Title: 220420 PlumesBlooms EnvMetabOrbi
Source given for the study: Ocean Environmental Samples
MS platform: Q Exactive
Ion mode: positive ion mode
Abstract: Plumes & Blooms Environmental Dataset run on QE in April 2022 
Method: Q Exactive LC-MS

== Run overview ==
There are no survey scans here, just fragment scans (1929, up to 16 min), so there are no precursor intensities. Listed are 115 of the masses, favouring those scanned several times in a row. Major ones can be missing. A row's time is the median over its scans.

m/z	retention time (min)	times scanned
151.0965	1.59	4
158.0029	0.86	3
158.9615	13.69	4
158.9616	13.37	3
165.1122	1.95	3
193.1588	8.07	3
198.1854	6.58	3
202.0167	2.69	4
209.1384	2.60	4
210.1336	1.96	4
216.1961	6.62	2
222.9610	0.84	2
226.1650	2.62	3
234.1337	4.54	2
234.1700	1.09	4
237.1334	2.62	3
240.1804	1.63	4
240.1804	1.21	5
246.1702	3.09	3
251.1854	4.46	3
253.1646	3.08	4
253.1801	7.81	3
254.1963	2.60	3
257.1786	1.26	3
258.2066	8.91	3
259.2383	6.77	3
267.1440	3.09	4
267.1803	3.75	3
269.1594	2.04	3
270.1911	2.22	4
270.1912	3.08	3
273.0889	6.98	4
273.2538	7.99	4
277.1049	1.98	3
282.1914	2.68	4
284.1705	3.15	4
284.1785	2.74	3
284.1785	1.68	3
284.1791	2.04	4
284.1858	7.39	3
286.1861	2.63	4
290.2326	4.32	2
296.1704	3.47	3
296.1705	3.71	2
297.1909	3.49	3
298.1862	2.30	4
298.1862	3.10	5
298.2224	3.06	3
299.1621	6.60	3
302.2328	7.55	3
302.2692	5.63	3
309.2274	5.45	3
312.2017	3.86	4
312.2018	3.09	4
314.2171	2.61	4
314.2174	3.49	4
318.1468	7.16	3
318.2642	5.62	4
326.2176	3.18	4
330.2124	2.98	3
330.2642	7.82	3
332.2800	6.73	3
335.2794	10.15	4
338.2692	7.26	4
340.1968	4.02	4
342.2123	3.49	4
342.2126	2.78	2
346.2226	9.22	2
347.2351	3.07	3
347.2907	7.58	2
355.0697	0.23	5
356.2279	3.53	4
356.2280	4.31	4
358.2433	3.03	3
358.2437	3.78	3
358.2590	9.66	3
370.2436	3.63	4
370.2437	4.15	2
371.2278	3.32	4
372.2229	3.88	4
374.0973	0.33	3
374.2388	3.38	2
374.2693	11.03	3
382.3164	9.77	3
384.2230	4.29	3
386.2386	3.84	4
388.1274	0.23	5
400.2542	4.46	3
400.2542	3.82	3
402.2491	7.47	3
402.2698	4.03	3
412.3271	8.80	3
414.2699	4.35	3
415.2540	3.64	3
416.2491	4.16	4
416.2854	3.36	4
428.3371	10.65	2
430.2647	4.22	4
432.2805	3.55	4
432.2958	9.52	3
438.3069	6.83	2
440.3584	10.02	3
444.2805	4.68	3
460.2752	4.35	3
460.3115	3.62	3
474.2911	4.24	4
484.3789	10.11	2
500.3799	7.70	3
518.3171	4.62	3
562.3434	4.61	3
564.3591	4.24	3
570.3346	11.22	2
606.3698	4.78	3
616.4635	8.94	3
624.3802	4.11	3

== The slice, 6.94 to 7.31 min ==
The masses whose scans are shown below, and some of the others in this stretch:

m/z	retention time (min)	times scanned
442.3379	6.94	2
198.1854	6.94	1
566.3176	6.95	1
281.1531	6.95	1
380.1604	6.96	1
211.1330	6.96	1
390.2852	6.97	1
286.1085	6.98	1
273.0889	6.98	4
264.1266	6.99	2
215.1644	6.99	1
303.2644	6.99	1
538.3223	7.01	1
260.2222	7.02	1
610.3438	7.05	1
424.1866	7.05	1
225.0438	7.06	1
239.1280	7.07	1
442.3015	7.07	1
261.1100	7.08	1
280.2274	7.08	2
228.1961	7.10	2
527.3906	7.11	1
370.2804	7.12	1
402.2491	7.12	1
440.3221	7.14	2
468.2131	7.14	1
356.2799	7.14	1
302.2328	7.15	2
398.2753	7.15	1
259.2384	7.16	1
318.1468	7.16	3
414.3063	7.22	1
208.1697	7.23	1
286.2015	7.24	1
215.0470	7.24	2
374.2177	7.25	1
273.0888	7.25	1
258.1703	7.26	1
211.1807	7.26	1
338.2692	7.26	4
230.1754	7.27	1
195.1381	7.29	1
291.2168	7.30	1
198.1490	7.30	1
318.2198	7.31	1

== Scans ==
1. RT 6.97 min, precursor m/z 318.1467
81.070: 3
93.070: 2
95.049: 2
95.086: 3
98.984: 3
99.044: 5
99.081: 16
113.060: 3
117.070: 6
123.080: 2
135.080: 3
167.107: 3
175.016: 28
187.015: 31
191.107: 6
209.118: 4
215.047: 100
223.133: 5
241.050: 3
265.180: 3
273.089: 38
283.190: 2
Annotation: Tentative formulas, best first: C14H25NO5P+ 0.66. If right, neutral C14H24NO5P, [M+H]+. Assuming C14H25NO5P+: peaks explained: 273.089 C12H18O5P+, 215.047 C9H12O4P+, 191.107 C12H15O2+, 187.015 C7H8O4P+, 175.016 C6H8O4P+, 117.070 C9H9+, 99.081 C6H11O+, 99.044 C5H7O2+. Mass differences fit C2H7N to 273.089.

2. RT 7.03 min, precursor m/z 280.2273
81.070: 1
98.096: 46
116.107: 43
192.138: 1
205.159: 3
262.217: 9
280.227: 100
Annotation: Ion C17H30NO2+, likely [M+H]+ of C17H29NO2; structure open. Likely class: Benzene and substituted derivatives.
Fragment ions: 280.227 C17H30NO2+ (precursor) | 262.217 C17H28NO+ (H2O lost) | 205.159 C14H21O+ (C3H9NO lost) | 116.107 C6H14NO+ | 98.096 C6H12N+

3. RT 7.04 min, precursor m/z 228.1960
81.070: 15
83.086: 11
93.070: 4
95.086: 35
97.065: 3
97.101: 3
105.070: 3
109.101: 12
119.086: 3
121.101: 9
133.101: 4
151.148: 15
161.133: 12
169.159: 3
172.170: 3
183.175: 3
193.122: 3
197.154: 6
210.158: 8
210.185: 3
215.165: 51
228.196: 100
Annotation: Ion formula C13H26NO2+; adduct and structure open.
Fragment ions: 228.196 C13H26NO2+ (precursor) | 210.185 C13H24NO+ (H2O lost) | 197.154 C12H21O2+ (CH5N lost) | 183.175 C12H23O+ (CH3NO lost) | 172.170 C10H22NO+ (C3H4O lost) | 169.159 C11H21O+ (C2H5NO lost) | 161.133 C12H17+ | 151.148 C11H19+ (C2H7NO2 lost) | 121.101 C9H13+ | 119.086 C9H11+ | 109.101 C8H13+ | 105.070 C8H9+ | 97.101 C7H13+ | 97.065 C6H9O+ | 95.086 C7H11+ | 93.070 C7H9+ | 83.086 C6H11+ | 81.070 C6H9+

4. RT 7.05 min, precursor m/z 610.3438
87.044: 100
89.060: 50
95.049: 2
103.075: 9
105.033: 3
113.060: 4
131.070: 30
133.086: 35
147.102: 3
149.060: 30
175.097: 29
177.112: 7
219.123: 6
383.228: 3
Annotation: Ion formula probably C28H52NO13+.
Fragment ions: 219.123 C10H19O5+ | 177.112 C8H17O4+ | 175.097 C8H15O4+ | 149.060 C9H9O2+ | 131.070 C6H11O3+ | 103.075 C5H11O2+ | 89.060 C4H9O2+ | 87.044 C4H7O2+

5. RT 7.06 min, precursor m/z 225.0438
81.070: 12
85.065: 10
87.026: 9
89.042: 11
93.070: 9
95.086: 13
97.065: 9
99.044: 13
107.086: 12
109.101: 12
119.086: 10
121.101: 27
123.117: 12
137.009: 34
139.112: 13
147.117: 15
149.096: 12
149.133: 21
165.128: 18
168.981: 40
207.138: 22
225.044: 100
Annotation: Mass differences fit C4H8 to 168.981. Small ions: 99.044 C5H7O2+, 97.065 C6H9O+, 93.070 C7H9+, 85.065 C5H9O+, 81.070 C6H9+.

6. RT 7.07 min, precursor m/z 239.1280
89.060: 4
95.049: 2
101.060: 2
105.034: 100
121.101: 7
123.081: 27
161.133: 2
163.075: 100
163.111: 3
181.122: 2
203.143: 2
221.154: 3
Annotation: Ion C13H19O4+, likely [M+H]+ of C13H18O4; structure open. Likely class: Benzene and substituted derivatives.
Fragment ions: 163.075 C10H11O2+ (C3H8O2 lost) | 123.081 C8H11O+ | 121.101 C9H13+ | 105.034 C7H5O+ | 89.060 C4H9O2+

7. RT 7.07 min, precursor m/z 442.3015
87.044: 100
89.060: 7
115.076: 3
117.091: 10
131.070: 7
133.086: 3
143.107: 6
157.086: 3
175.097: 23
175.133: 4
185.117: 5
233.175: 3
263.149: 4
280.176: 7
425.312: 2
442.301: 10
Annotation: Ion formula probably C20H44NO9+. This spectrum alone may not be enough to confirm it.
Possible structures for C20H40O9 [M+NH4]+ (probability): 0.39 CCCCCC(=O)OCCOCCOCCOCCOCCOCCOCCO | 0.61 something else
Fragment ions: 442.301 C20H44NO9+ (precursor) | 280.176 C12H26NO6+ | 185.117 C10H17O3+ | 175.133 C9H19O3+ | 175.097 C8H15O4+ | 143.107 C8H15O2+ | 131.070 C6H11O3+ | 117.091 C6H13O2+ | 89.060 C4H9O2+ | 87.044 C4H7O2+

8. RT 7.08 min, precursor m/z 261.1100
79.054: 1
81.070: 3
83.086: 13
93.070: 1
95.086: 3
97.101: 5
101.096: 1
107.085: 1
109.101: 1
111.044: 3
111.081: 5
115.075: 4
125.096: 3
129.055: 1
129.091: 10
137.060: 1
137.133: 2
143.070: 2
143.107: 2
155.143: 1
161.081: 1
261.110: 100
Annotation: Appears at about the same time as scan 6, and together they fit one molecule, C13H18O4, as [M+H]+ there and [M+Na]+ here. That would make the ion C13H18NaO4+.
Fragment ions: 261.110 C13H18NaO4+ (precursor) | 161.081 C7H13O4+ | 143.107 C8H15O2+ | 143.070 C7H11O3+ | 137.133 C10H17+ | 137.060 C8H9O2+ | 129.091 C7H13O2+ | 129.055 C6H9O3+ | 125.096 C8H13O+ | 115.075 C6H11O2+ | 111.081 C7H11O+ | 111.044 C6H7O2+ | 109.101 C8H13+ | 107.085 C8H11+ | 101.096 C6H13O+ | 97.101 C7H13+ | 95.086 C7H11+ | 93.070 C7H9+ | 83.086 C6H11+ | 81.070 C6H9+ | 79.054 C6H7+

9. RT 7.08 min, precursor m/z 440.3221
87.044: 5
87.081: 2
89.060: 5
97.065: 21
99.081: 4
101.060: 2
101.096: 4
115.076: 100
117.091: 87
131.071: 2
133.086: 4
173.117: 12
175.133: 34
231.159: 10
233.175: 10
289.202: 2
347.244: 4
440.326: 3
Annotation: Ion C21H46NO8+, likely [M+NH4]+ of C21H42O8; structure open. Likely class: Organooxygen compounds.
Possible structures for C21H42O8 [M+NH4]+ (probability): 0.13 CC(O)COC(C)COC(C)COC(C)COC(C)COC(C)COCC1CO1 (in silico) | 0.87 something else
Fragment ions: 440.326 C21H46NO8+ (precursor) | 347.244 C18H35O6+ | 233.175 C12H25O4+ | 231.159 C12H23O4+ | 175.133 C9H19O3+ | 173.117 C9H17O3+ | 117.091 C6H13O2+ | 115.076 C6H11O2+ | 101.096 C6H13O+ | 99.081 C6H11O+ | 97.065 C6H9O+ | 89.060 C4H9O2+ | 87.044 C4H7O2+

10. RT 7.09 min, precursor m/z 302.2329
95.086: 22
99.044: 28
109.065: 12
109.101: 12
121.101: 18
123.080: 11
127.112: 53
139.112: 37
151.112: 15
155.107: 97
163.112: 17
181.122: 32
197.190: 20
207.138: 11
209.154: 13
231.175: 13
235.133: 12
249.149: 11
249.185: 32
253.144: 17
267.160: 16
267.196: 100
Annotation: Ion C16H32NO4+, likely [M+NH4]+ of C16H28O4; structure open.
Fragment ions: 267.196 C16H27O3+ (H2O + NH3 lost) | 249.185 C16H25O2+ (2 H2O + NH3 lost) | 231.175 C16H23O+ | 209.154 C13H21O2+ | 207.138 C13H19O2+ | 197.190 C13H25O+ | 163.112 C11H15O+ | 155.107 C9H15O2+ | 151.112 C10H15O+ | 139.112 C9H15O+ | 127.112 C8H15O+ | 123.080 C8H11O+ | 121.101 C9H13+ | 109.101 C8H13+ | 109.065 C7H9O+ | 99.044 C5H7O2+ | 95.086 C7H11+

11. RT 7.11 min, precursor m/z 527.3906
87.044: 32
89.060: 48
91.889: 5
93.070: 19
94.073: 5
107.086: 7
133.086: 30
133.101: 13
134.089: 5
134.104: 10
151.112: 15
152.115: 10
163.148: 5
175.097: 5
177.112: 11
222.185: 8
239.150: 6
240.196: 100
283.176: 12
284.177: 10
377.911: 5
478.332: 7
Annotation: Tentative formulas, best first: C25H55N2O9+ 0.11. Small ions: 151.112 C10H15O+, 107.086 C8H11+, 93.070 C7H9+, 89.060 C4H9O2+, 87.044 C4H7O2+.

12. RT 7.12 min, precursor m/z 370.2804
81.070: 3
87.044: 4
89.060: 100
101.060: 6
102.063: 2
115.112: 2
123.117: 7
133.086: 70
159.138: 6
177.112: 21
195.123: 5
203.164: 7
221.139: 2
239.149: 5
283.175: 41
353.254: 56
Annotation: Ion C17H40NO7+, likely [M+NH4]+ of C17H36O7; structure open. Likely class: Organooxygen compounds.
Possible structures for C17H36O7 [M+NH4]+ (probability): 0.09 CCCCOCCCOCCOCCOCCOCCOCCO (in silico) | 0.07 CCCCOCC(C)OCCOCCOCCOCCOCCO (in silico) | 0.84 something else
Fragment ions: 353.254 C17H37O7+ (NH3 lost) | 283.175 C12H27O7+ (C5H13N lost) | 239.149 C10H23O6+ | 203.164 C11H23O3+ | 195.123 C8H19O5+ | 177.112 C8H17O4+ | 159.138 C9H19O2+ | 123.117 C9H15+ | 101.060 C5H9O2+ | 89.060 C4H9O2+

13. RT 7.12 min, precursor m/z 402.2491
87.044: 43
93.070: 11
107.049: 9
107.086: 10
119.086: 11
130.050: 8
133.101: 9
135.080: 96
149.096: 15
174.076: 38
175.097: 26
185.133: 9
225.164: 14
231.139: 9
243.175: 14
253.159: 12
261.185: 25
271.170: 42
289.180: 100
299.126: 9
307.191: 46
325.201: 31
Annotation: Ion formula probably C20H36NO7+.
Fragment ions: 325.201 C18H29O5+ (C2H7NO2 lost) | 307.191 C18H27O4+ | 289.180 C18H25O3+ | 271.170 C18H23O2+ | 261.185 C17H25O2+ | 253.159 C18H21O+ | 243.175 C17H23O+ | 225.164 C17H21+ | 185.133 C14H17+ | 175.097 C8H15O4+ | 174.076 C7H12NO4+ | 149.096 C10H13O+ | 135.080 C9H11O+ | 119.086 C9H11+ | 107.086 C8H11+ | 107.049 C7H7O+ | 93.070 C7H9+ | 87.044 C4H7O2+

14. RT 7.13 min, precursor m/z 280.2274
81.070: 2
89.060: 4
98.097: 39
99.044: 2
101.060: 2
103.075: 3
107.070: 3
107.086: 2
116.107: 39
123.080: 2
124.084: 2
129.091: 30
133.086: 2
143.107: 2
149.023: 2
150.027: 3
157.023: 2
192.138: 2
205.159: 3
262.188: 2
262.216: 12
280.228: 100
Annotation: Ion C17H30NO2+, likely [M+H]+ of C17H29NO2; structure open. Likely class: Benzene and substituted derivatives.
Fragment ions: 280.228 C17H30NO2+ (precursor) | 262.216 C17H28NO+ (H2O lost) | 205.159 C14H21O+ (C3H9NO lost) | 192.138 C12H18NO+ (C5H12O lost) | 143.107 C8H15O2+ | 129.091 C7H13O2+ | 123.080 C8H11O+ | 116.107 C6H14NO+ | 107.086 C8H11+ | 103.075 C5H11O2+ | 101.060 C5H9O2+ | 99.044 C5H7O2+ | 98.097 C6H12N+ | 81.070 C6H9+

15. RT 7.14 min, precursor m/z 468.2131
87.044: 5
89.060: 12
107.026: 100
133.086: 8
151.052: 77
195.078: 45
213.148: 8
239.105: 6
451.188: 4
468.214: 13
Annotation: Tentative formulas, best first: C21H36NNaO7P+ 0.55. If right, neutral C21H36NO7P, [M+Na]+. Assuming C21H36NNaO7P+: fragments: 213.148 C12H21O3+, 89.060 C4H9O2+, 87.044 C4H7O2+.

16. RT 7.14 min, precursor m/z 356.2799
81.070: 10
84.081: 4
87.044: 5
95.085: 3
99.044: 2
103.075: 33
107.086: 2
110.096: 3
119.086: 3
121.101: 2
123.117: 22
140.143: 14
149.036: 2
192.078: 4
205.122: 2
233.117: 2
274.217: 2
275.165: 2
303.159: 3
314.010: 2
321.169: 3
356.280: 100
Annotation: Ion C20H38NO4+, likely [M+H]+ of C20H37NO4; structure open.
Fragment ions: 356.280 C20H38NO4+ (precursor) | 274.217 C18H28NO+ | 140.143 C9H18N+ | 123.117 C9H15+ | 121.101 C9H13+ | 119.086 C9H11+ | 110.096 C7H12N+ | 107.086 C8H11+ | 103.075 C5H11O2+ | 99.044 C5H7O2+ | 95.085 C7H11+ | 87.044 C4H7O2+ | 84.081 C5H10N+ | 81.070 C6H9+

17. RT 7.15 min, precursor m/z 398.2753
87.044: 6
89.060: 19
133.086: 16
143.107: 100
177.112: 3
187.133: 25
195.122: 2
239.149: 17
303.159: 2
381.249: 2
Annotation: Ion C18H40NO8+, likely [M+NH4]+ of C18H36O8; structure open.
Fragment ions: 239.149 C10H23O6+ | 187.133 C10H19O3+ | 143.107 C8H15O2+ | 89.060 C4H9O2+ | 87.044 C4H7O2+

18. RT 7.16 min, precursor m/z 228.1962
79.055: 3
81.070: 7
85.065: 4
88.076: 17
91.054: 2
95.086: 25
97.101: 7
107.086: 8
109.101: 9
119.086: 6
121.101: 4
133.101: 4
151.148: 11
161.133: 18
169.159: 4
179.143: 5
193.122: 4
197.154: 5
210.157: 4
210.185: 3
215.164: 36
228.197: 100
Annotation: Ion formula C13H26NO2+; adduct and structure open.
Fragment ions: 228.197 C13H26NO2+ (precursor) | 210.185 C13H24NO+ (H2O lost) | 197.154 C12H21O2+ (CH5N lost) | 179.143 C12H19O+ | 169.159 C11H21O+ (C2H5NO lost) | 161.133 C12H17+ | 151.148 C11H19+ (C2H7NO2 lost) | 121.101 C9H13+ | 119.086 C9H11+ | 109.101 C8H13+ | 107.086 C8H11+ | 97.101 C7H13+ | 95.086 C7H11+ | 91.054 C7H7+ | 88.076 C4H10NO+ | 85.065 C5H9O+ | 81.070 C6H9+ | 79.055 C6H7+

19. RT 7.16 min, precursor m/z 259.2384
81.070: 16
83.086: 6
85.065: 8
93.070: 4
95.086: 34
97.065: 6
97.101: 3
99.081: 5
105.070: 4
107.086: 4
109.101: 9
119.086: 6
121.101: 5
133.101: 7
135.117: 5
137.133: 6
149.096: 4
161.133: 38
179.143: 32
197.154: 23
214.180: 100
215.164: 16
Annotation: Mass differences fit C2H7N to 214.180. Small ions: 137.133 C10H17+, 109.101 C8H13+, 95.086 C7H11+, 85.065 C5H9O+, 83.086 C6H11+, 81.070 C6H9+.

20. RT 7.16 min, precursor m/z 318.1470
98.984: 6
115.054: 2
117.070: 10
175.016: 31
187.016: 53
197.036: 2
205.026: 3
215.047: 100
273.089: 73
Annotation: Tentative formulas, best first: C14H25NO5P+ 0.25. Mass differences fit C2H7N to 273.089. Small ions: 117.070 C9H9+.

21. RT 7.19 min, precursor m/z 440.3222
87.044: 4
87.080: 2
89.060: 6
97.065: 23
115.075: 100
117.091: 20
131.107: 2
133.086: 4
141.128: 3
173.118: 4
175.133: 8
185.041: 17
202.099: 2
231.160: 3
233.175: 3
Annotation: Ion C21H46NO8+, likely [M+NH4]+ of C21H42O8; structure open. Likely class: Organooxygen compounds.
Possible structures for C21H42O8 [M+NH4]+ (probability): 0.13 CC(O)COC(C)COC(C)COC(C)COC(C)COC(C)COCC1CO1 (in silico) | 0.87 something else
Fragment ions: 175.133 C9H19O3+ | 117.091 C6H13O2+ | 115.075 C6H11O2+ | 97.065 C6H9O+ | 89.060 C4H9O2+

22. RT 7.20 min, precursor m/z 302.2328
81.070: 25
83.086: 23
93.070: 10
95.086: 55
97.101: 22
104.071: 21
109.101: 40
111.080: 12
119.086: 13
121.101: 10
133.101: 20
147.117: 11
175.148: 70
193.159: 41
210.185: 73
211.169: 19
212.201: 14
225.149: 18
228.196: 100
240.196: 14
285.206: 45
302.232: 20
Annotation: Ion formula C16H32NO4+; adduct and structure open.
Fragment ions: 302.232 C16H32NO4+ (precursor) | 285.206 C16H29O4+ (NH3 lost) | 240.196 C14H26NO2+ (C2H6O2 lost) | 228.196 C13H26NO2+ (C3H6O2 lost) | 225.149 C13H21O3+ | 212.201 C13H26NO+ (C3H6O3 lost) | 211.169 C13H23O2+ (C3H9NO2 lost) | 210.185 C13H24NO+ (C3H8O3 lost) | 193.159 C13H21O+ | 175.148 C13H19+ | 147.117 C11H15+ | 121.101 C9H13+ | 119.086 C9H11+ | 111.080 C7H11O+ | 109.101 C8H13+ | 97.101 C7H13+ | 95.086 C7H11+ | 93.070 C7H9+ | 83.086 C6H11+ | 81.070 C6H9+

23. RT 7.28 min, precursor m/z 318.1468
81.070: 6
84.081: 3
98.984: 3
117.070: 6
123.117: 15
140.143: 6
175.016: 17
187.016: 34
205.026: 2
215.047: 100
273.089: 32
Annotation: Ion formula probably C16H25KNO3+. Another ion of the same compound would help confirm this.
Fragment ions: 273.089 C14H18KO3+ (C2H7N lost) | 215.047 C11H12KO2+ | 187.016 C9H8KO2+ | 175.016 C8H8KO2+ | 140.143 C9H18N+ | 123.117 C9H15+ | 117.070 C9H9+ | 81.070 C6H9+

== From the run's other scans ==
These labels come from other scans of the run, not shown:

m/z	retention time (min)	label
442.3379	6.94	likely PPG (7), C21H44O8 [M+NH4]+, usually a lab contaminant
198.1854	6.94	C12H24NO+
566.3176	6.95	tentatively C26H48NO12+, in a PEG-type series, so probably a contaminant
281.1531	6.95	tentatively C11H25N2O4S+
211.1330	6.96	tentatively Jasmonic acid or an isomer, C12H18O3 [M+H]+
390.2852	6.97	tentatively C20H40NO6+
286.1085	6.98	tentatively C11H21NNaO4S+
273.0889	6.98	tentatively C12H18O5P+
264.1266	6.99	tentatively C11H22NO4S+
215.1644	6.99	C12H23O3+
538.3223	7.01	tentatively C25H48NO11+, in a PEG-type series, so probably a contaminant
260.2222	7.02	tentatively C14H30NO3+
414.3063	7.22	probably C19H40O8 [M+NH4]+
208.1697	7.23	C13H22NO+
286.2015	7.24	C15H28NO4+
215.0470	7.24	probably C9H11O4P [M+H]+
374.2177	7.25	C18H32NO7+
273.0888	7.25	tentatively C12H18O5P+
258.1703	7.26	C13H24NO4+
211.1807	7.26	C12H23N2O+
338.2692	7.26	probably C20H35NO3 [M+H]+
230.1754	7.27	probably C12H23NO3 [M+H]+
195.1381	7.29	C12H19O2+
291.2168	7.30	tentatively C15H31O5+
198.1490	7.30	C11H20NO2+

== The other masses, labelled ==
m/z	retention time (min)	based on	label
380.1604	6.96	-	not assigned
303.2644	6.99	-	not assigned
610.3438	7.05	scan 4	tentatively C28H52NO13+, in a PEG-type series, so probably a contaminant
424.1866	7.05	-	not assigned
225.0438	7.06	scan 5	not assigned
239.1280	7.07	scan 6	probably C13H18O4 [M+H]+
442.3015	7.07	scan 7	tentatively C20H44NO9+
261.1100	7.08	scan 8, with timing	probably [M+Na]+ of the molecule that gives 239.1280 (C13H18O4)
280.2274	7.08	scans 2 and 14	probably C17H29NO2 [M+H]+
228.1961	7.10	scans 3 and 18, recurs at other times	C13H26NO2+ (perhaps background, or a peak's tail)
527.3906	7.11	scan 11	not assigned
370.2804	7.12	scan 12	probably C17H36O7 [M+NH4]+
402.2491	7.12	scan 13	tentatively C20H36NO7+
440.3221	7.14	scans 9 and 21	probably C21H42O8 [M+NH4]+
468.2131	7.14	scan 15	not assigned
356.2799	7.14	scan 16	probably C20H37NO4 [M+H]+
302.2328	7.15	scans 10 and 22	probably C16H28O4 [M+NH4]+
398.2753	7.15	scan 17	probably C18H36O8 [M+NH4]+
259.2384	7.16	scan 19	not assigned
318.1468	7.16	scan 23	tentatively C16H25KNO3+
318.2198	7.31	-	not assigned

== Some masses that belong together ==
- At 7.07 min, 2 masses probably come from one molecule, C13H18O4: 239.1280 [M+H]+ and 261.1100 [M+Na]+.